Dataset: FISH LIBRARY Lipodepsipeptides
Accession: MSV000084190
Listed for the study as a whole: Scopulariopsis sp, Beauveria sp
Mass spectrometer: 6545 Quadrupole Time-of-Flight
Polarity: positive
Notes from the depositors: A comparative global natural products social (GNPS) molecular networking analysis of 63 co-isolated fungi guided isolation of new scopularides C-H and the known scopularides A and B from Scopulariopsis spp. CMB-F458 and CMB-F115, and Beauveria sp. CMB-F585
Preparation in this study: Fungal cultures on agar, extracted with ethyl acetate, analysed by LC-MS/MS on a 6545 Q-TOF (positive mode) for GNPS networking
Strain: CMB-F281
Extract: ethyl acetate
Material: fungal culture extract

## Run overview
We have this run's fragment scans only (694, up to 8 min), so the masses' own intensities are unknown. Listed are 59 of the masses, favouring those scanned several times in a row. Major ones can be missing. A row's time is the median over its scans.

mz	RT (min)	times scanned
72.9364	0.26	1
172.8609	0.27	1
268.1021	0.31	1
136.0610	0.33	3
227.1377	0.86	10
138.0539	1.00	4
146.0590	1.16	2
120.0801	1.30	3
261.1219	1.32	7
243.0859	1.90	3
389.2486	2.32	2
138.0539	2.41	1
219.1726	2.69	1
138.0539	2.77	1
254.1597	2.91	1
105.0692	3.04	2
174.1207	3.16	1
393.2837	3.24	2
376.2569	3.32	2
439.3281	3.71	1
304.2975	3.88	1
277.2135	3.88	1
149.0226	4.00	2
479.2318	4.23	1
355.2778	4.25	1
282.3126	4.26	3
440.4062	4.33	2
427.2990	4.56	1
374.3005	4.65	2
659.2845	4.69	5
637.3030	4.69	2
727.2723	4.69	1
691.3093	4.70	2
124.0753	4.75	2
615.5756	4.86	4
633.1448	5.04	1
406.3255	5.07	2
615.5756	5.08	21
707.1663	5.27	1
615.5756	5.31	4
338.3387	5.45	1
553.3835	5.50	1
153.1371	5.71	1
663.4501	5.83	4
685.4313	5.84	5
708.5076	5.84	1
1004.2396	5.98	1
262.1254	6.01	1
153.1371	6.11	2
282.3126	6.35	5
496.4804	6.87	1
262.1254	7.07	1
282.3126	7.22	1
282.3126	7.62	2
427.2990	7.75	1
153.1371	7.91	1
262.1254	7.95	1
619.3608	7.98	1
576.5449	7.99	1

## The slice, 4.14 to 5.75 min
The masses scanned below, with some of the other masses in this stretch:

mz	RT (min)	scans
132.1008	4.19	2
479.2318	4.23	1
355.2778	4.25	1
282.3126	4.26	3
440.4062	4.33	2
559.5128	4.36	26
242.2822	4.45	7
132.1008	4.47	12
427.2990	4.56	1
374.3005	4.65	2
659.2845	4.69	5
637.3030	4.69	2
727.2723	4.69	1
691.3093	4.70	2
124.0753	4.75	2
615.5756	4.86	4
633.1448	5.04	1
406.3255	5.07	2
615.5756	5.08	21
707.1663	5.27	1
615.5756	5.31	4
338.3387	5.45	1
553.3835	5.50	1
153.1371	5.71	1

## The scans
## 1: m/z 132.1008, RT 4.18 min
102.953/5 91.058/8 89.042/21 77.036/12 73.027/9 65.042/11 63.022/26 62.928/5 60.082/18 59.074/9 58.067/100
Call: Tentatively Beta-alanine betaine, C[N+](C)(C)CCC(=O)[O-] or a related isomer (C6H13NO2, [M+H]+). Likely class: Organonitrogen compounds.
Annotated peaks: 73.027 = C3H5O2+ (loss of C3H9N) | 63.022 = C5H3+ | 60.082 = C3H10N+ (loss of C3H4O2) | 58.067 = C3H8N+ (loss of C3H6O2)

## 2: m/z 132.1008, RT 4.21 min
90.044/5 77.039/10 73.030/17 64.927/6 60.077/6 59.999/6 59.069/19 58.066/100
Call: Likely formula C6H13NO2 ([M+H]+, ion C6H14NO2+).
Annotated peaks: 73.030 = C3H5O2+ (loss of C3H9N) | 58.066 = C3H8N+ (loss of C3H6O2)

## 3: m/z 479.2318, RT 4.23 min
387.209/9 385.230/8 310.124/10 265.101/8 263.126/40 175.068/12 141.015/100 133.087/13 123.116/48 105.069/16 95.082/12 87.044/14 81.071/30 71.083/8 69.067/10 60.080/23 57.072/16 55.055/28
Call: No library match. No formula scored well. Fragments with one fitting formula: 87.044 C4H7O2+, 81.071 C6H9+, 60.080 C3H10N+, 55.055 C4H7+.

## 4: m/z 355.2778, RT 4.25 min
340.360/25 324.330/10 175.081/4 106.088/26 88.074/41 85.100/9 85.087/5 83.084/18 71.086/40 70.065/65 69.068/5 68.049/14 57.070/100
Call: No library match. No formula scored well. Fragments with one fitting formula: 88.074 C4H10NO+, 85.100 C6H13+, 83.084 C6H11+, 71.086 C5H11+, 70.065 C4H8N+, 69.068 C5H9+, 57.070 C4H9+. Commonly read as 70.065 (proline immonium), though other structures fit.

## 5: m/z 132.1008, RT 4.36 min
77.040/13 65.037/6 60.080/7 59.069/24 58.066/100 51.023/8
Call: Likely formula C6H13NO2 ([M+H]+, ion C6H14NO2+).
Annotated peaks: 65.037 = C5H5+ | 60.080 = C3H10N+ (loss of C3H4O2) | 58.066 = C3H8N+ (loss of C3H6O2) | 51.023 = C4H3+

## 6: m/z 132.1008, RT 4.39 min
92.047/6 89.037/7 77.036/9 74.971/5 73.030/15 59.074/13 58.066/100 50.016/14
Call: Likely formula C6H13NO2 ([M+H]+, ion C6H14NO2+).
Candidates, with the chance of each: Alanine betaine, CC(C(=O)[O-])[N+](C)(C)C as [M+H]+, p=0.32 | (2-methoxy-2-oxoethyl)-trimethylazanium, COC(=O)C[N+](C)(C)C as [M]+, p=0.07 | Beta-alanine betaine, C[N+](C)(C)CCC(=O)[O-] as [M+H]+, p=0.04 | (3-hydroxy-2-oxopropyl)-trimethylazanium, C[N+](C)(C)CC(=O)CO as [M]+, p=0.04 | not listed, p=0.53
Annotated peaks: 58.066 = C3H8N+ (loss of C3H6O2)

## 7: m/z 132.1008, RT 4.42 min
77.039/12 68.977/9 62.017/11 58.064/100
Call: Likely formula C6H13NO2 ([M+H]+, ion C6H14NO2+).
Annotated peaks: 58.064 = C3H8N+ (loss of C3H6O2)

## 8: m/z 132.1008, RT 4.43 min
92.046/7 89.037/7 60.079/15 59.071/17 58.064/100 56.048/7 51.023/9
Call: Tentatively Beta-alanine betaine, C[N+](C)(C)CCC(=O)[O-] or a related isomer (C6H13NO2, [M+H]+).
Annotated peaks: 60.079 = C3H10N+ (loss of C3H4O2) | 58.064 = C3H8N+ (loss of C3H6O2) | 56.048 = C3H6N+ (loss of C3H8O2) | 51.023 = C4H3+

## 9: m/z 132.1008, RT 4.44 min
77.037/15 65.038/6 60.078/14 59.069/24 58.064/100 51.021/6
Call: Composition C6H14NO2+; not identified further. This scan alone may not settle the call.
Candidates, with the chance of each: Alanine betaine, CC(C(=O)[O-])[N+](C)(C)C as [M+H]+, p=0.30 | (2-methoxy-2-oxoethyl)-trimethylazanium, COC(=O)C[N+](C)(C)C as [M]+, p=0.06 | Beta-alanine betaine, C[N+](C)(C)CCC(=O)[O-] as [M+H]+, p=0.04 | (3-hydroxy-2-oxopropyl)-trimethylazanium, C[N+](C)(C)CC(=O)CO as [M]+, p=0.03 | not listed, p=0.57
Annotated peaks: 65.038 = C5H5+ | 58.064 = C3H8N+ (loss of C3H6O2)

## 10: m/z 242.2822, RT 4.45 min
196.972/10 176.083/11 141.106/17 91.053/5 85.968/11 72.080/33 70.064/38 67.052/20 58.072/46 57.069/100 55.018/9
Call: Composition C16H36N+; not identified further.

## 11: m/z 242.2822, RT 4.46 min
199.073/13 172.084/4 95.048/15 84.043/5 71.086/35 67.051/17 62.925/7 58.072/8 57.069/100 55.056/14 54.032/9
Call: Best ion formula, uncertain: C16H36N+. This scan alone may not settle the call.
Annotated peaks: 71.086 = C5H11+ (loss of C11H25N) | 57.069 = C4H9+ (loss of C12H27N)

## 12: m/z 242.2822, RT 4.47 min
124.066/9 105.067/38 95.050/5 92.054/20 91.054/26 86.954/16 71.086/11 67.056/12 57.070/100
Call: Composition C16H36N+; not identified further.

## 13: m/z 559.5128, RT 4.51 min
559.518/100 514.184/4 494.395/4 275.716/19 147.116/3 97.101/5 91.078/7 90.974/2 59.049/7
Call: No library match. No formula scored well. Fragments with one fitting formula: 97.101 C7H13+, 59.049 C3H7O+.

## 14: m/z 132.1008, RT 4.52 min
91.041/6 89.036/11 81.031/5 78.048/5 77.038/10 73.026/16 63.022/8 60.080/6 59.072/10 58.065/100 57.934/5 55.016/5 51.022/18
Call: Likely formula C6H13NO2 ([M+H]+, ion C6H14NO2+).
Candidates, with the chance of each: Alanine betaine, CC(C(=O)[O-])[N+](C)(C)C as [M+H]+, p=0.32 | (2-methoxy-2-oxoethyl)-trimethylazanium, COC(=O)C[N+](C)(C)C as [M]+, p=0.07 | Beta-alanine betaine, C[N+](C)(C)CCC(=O)[O-] as [M+H]+, p=0.04 | (3-hydroxy-2-oxopropyl)-trimethylazanium, C[N+](C)(C)CC(=O)CO as [M]+, p=0.04 | not listed, p=0.53
Annotated peaks: 73.026 = C3H5O2+ (loss of C3H9N) | 63.022 = C5H3+ | 60.080 = C3H10N+ (loss of C3H4O2) | 58.065 = C3H8N+ (loss of C3H6O2) | 51.022 = C4H3+

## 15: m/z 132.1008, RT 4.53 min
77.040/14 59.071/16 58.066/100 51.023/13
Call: Likely formula C6H13NO2 ([M+H]+, ion C6H14NO2+).
Candidates, with the chance of each: Alanine betaine, CC(C(=O)[O-])[N+](C)(C)C as [M+H]+, p=0.33 | (2-methoxy-2-oxoethyl)-trimethylazanium, COC(=O)C[N+](C)(C)C as [M]+, p=0.07 | Beta-alanine betaine, C[N+](C)(C)CCC(=O)[O-] as [M+H]+, p=0.04 | (3-hydroxy-2-oxopropyl)-trimethylazanium, C[N+](C)(C)CC(=O)CO as [M]+, p=0.04 | not listed, p=0.52
Annotated peaks: 58.066 = C3H8N+ (loss of C3H6O2) | 51.023 = C4H3+

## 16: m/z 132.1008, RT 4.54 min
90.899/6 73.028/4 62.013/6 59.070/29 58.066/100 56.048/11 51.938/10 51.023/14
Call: Composition C6H14NO2+; not identified further. This scan alone may not settle the call.
Candidates, with the chance of each: Alanine betaine, CC(C(=O)[O-])[N+](C)(C)C as [M+H]+, p=0.30 | (2-methoxy-2-oxoethyl)-trimethylazanium, COC(=O)C[N+](C)(C)C as [M]+, p=0.06 | Beta-alanine betaine, C[N+](C)(C)CCC(=O)[O-] as [M+H]+, p=0.04 | (3-hydroxy-2-oxopropyl)-trimethylazanium, C[N+](C)(C)CC(=O)CO as [M]+, p=0.03 | not listed, p=0.57
Annotated peaks: 73.028 = C3H5O2+ (loss of C3H9N) | 58.066 = C3H8N+ (loss of C3H6O2) | 56.048 = C3H6N+ (loss of C3H8O2) | 51.023 = C4H3+

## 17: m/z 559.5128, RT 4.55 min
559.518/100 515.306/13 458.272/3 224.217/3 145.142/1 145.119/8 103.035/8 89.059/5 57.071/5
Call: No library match. No formula scored well. Fragments with one fitting formula: 89.059 C4H9O2+, 57.071 C4H9+. Commonly read as 89.059 (polyethylene glycol unit), though other structures fit.

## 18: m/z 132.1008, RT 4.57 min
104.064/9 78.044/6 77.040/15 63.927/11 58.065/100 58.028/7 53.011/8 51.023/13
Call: Likely formula C6H13NO2 ([M+H]+, ion C6H14NO2+).
Annotated peaks: 58.065 = C3H8N+ (loss of C3H6O2) | 58.028 = C2H4NO+ (loss of C4H10O) | 51.023 = C4H3+

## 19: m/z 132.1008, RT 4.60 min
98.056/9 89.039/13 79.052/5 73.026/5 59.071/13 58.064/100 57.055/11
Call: Composition C6H14NO2+; not identified further. This scan alone may not settle the call.
Candidates, with the chance of each: (2-hydroxy-3-oxopropyl)-trimethylazanium, C[N+](C)(C)CC(O)C=O as [M]+, p=0.04 | acetyloxymethyl(trimethyl)azanium, CC(=O)OC[N+](C)(C)C as [M]+, p=0.04 | Beta-alanine betaine, C[N+](C)(C)CCC(=O)[O-] as [M]+, p=0.04 | not listed, p=0.88
Annotated peaks: 79.052 = C6H7+ (loss of 2 H2O + NH3) | 58.064 = C3H8N+ (loss of C3H6O2)

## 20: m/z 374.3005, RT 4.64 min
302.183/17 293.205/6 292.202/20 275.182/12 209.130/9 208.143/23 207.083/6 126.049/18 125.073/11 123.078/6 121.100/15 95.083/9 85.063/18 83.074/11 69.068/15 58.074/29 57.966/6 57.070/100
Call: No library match. Tentative formulas, best first: C24H40NO2+ 0.19. Fragments with one fitting formula: 69.068 C5H9+, 57.070 C4H9+.

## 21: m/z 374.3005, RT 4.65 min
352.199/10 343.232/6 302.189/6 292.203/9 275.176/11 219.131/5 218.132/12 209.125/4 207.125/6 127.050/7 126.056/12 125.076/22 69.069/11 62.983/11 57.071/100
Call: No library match. No formula scored well. Fragments with one fitting formula: 69.069 C5H9+, 57.071 C4H9+.

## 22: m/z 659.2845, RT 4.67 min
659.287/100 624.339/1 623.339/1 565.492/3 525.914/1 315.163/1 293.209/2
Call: Best ion formula, uncertain: C33H50NaO8P2+. This ion alone may not settle the call.

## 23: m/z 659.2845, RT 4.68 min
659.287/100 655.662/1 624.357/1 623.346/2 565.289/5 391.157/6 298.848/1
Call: Best ion formula, uncertain: C33H50NaO8P2+. This ion alone may not settle the call.

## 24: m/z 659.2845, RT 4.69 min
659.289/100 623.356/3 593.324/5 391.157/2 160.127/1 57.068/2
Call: Best ion formula, uncertain: C33H50NaO8P2+. This ion alone may not settle the call.

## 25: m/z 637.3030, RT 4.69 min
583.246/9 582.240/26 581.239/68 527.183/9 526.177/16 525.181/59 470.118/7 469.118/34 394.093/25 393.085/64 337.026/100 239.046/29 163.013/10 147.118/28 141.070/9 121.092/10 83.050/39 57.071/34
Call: Best ion formula, uncertain: C33H51O8P2+.
Candidates for C33H50O8P2 [M+H]+, with the chance of each: CC(C)(C)c1ccc(OP2(=O)OCC3(CO2)COP(=O)(Oc2ccc(C(C)(C)C)cc2C(C)(C)C)OC3)c(C(C)(C)C)c1, p=0.47 | not listed, p=0.53
Annotated peaks: 581.239 = C29H43O8P2+ (loss of C4H8) | 525.181 = C25H35O8P2+ (loss of C8H16) | 469.118 = C21H27O8P2+ (loss of C12H24) | 393.085 = C15H23O8P2+ | 163.013 = C5H8O4P+ | 141.070 = C11H9+ | 83.050 = C5H7O+ | 57.071 = C4H9+

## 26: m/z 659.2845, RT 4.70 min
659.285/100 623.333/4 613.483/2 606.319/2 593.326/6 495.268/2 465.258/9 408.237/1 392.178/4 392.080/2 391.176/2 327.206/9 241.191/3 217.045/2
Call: Best ion formula, uncertain: C33H50NaO8P2+. This ion alone may not settle the call.

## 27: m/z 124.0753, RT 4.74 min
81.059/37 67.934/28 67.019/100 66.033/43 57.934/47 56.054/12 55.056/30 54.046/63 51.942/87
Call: Best ion formula, uncertain: C7H10NO+.
Annotated peaks: 67.019 = C4H3O+ (loss of C3H7N) | 66.033 = C4H4N+ (loss of C3H6O)

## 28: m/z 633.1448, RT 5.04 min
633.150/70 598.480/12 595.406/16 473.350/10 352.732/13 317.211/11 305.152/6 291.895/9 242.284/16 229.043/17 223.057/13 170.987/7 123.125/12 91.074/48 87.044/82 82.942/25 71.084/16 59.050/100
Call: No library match. No formula scored well. Fragments with one fitting formula: 91.074 C4H11O2+, 87.044 C4H7O2+, 71.084 C5H11+, 59.050 C3H7O+.

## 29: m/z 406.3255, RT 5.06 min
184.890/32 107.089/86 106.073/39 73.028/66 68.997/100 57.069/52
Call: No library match. No formula scored well. Fragments with one fitting formula: 73.028 C3H5O2+, 57.069 C4H9+.

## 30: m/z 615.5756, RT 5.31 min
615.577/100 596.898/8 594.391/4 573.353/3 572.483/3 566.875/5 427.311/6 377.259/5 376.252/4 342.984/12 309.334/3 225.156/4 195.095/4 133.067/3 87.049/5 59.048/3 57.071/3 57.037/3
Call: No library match. No formula scored well. Fragments with one fitting formula: 59.048 C3H7O+, 57.071 C4H9+.

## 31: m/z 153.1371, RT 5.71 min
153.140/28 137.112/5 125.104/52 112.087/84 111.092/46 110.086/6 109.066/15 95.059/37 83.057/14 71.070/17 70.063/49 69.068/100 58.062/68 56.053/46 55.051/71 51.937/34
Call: Composition C9H17N2+; not identified further. Some main peaks are unassigned, so the spectrum may be mixed.

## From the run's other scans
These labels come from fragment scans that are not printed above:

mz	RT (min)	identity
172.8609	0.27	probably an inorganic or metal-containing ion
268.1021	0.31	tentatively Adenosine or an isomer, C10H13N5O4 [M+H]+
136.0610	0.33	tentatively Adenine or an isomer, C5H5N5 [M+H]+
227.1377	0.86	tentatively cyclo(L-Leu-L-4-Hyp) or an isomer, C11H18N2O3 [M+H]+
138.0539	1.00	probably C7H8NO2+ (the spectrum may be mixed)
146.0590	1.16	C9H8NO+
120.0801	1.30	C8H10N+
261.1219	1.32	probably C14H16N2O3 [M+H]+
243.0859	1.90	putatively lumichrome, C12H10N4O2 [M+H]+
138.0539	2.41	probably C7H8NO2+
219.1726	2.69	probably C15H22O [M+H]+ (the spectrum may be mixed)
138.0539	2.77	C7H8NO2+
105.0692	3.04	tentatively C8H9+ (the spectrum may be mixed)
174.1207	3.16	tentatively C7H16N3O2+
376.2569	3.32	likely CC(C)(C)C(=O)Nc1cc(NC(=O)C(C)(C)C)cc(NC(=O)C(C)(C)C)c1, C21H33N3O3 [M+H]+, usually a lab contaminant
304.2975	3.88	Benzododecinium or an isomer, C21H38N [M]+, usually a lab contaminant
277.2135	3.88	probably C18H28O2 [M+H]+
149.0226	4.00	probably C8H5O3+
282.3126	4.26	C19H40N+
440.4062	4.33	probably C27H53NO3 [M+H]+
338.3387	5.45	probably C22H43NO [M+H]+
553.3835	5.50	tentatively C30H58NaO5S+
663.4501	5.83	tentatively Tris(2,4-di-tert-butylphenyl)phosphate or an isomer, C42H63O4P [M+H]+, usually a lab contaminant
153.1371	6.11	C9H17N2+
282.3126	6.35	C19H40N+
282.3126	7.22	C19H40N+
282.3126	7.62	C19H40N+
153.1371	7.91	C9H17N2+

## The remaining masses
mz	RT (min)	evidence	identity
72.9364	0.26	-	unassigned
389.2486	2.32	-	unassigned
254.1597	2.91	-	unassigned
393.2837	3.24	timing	probably [M+NH4]+ of the molecule that gives 376.2569 (C21H33N3O3), usually a lab contaminant
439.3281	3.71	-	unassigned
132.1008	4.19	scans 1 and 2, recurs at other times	tentatively Beta-alanine betaine or an isomer, C6H13NO2 [M+H]+ (perhaps background, or a peak's tail)
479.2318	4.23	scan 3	unassigned
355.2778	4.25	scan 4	unassigned
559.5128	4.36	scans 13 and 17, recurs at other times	unassigned (perhaps background, or a peak's tail)
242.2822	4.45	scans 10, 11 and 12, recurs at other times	probably C16H36N+ (perhaps background, or a peak's tail)
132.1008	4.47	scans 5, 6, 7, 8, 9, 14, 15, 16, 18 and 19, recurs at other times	tentatively Beta-alanine betaine or an isomer, C6H13NO2 [M+H]+ (perhaps background, or a peak's tail)
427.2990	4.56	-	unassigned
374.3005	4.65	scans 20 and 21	unassigned
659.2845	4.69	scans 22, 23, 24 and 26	tentatively C33H50NaO8P2+
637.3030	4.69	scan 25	tentatively C33H51O8P2+
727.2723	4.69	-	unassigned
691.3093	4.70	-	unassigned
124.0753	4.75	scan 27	tentatively C7H10NO+
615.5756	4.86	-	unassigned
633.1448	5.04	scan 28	unassigned
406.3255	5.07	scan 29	unassigned
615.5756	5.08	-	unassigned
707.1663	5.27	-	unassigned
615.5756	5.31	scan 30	unassigned
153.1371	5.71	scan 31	probably C9H17N2+ (the spectrum may be mixed)
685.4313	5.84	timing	probably [M+Na]+ of the molecule that gives 663.4501 (tentatively Tris(2,4-di-tert-butylphenyl)phosphate or an isomer), usually a lab contaminant
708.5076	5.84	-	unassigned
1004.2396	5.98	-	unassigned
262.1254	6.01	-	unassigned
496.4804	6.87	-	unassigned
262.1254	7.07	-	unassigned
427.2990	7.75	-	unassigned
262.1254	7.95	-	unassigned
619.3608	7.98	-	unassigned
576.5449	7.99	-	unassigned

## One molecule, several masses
- At 3.32 min, 2 masses probably come from one molecule, likely CC(C)(C)C(=O)Nc1cc(NC(=O)C(C)(C)C)cc(NC(=O)C(C)(C)C)c1 (C21H33N3O3), usually a lab contaminant: 376.2569 [M+H]+ and 393.2837 [M+NH4]+.
- At 5.83 min, 2 masses probably come from one molecule, tentatively Tris(2,4-di-tert-butylphenyl)phosphate or an isomer (C42H63O4P), usually a lab contaminant: 663.4501 [M+H]+ and 685.4313 [M+Na]+.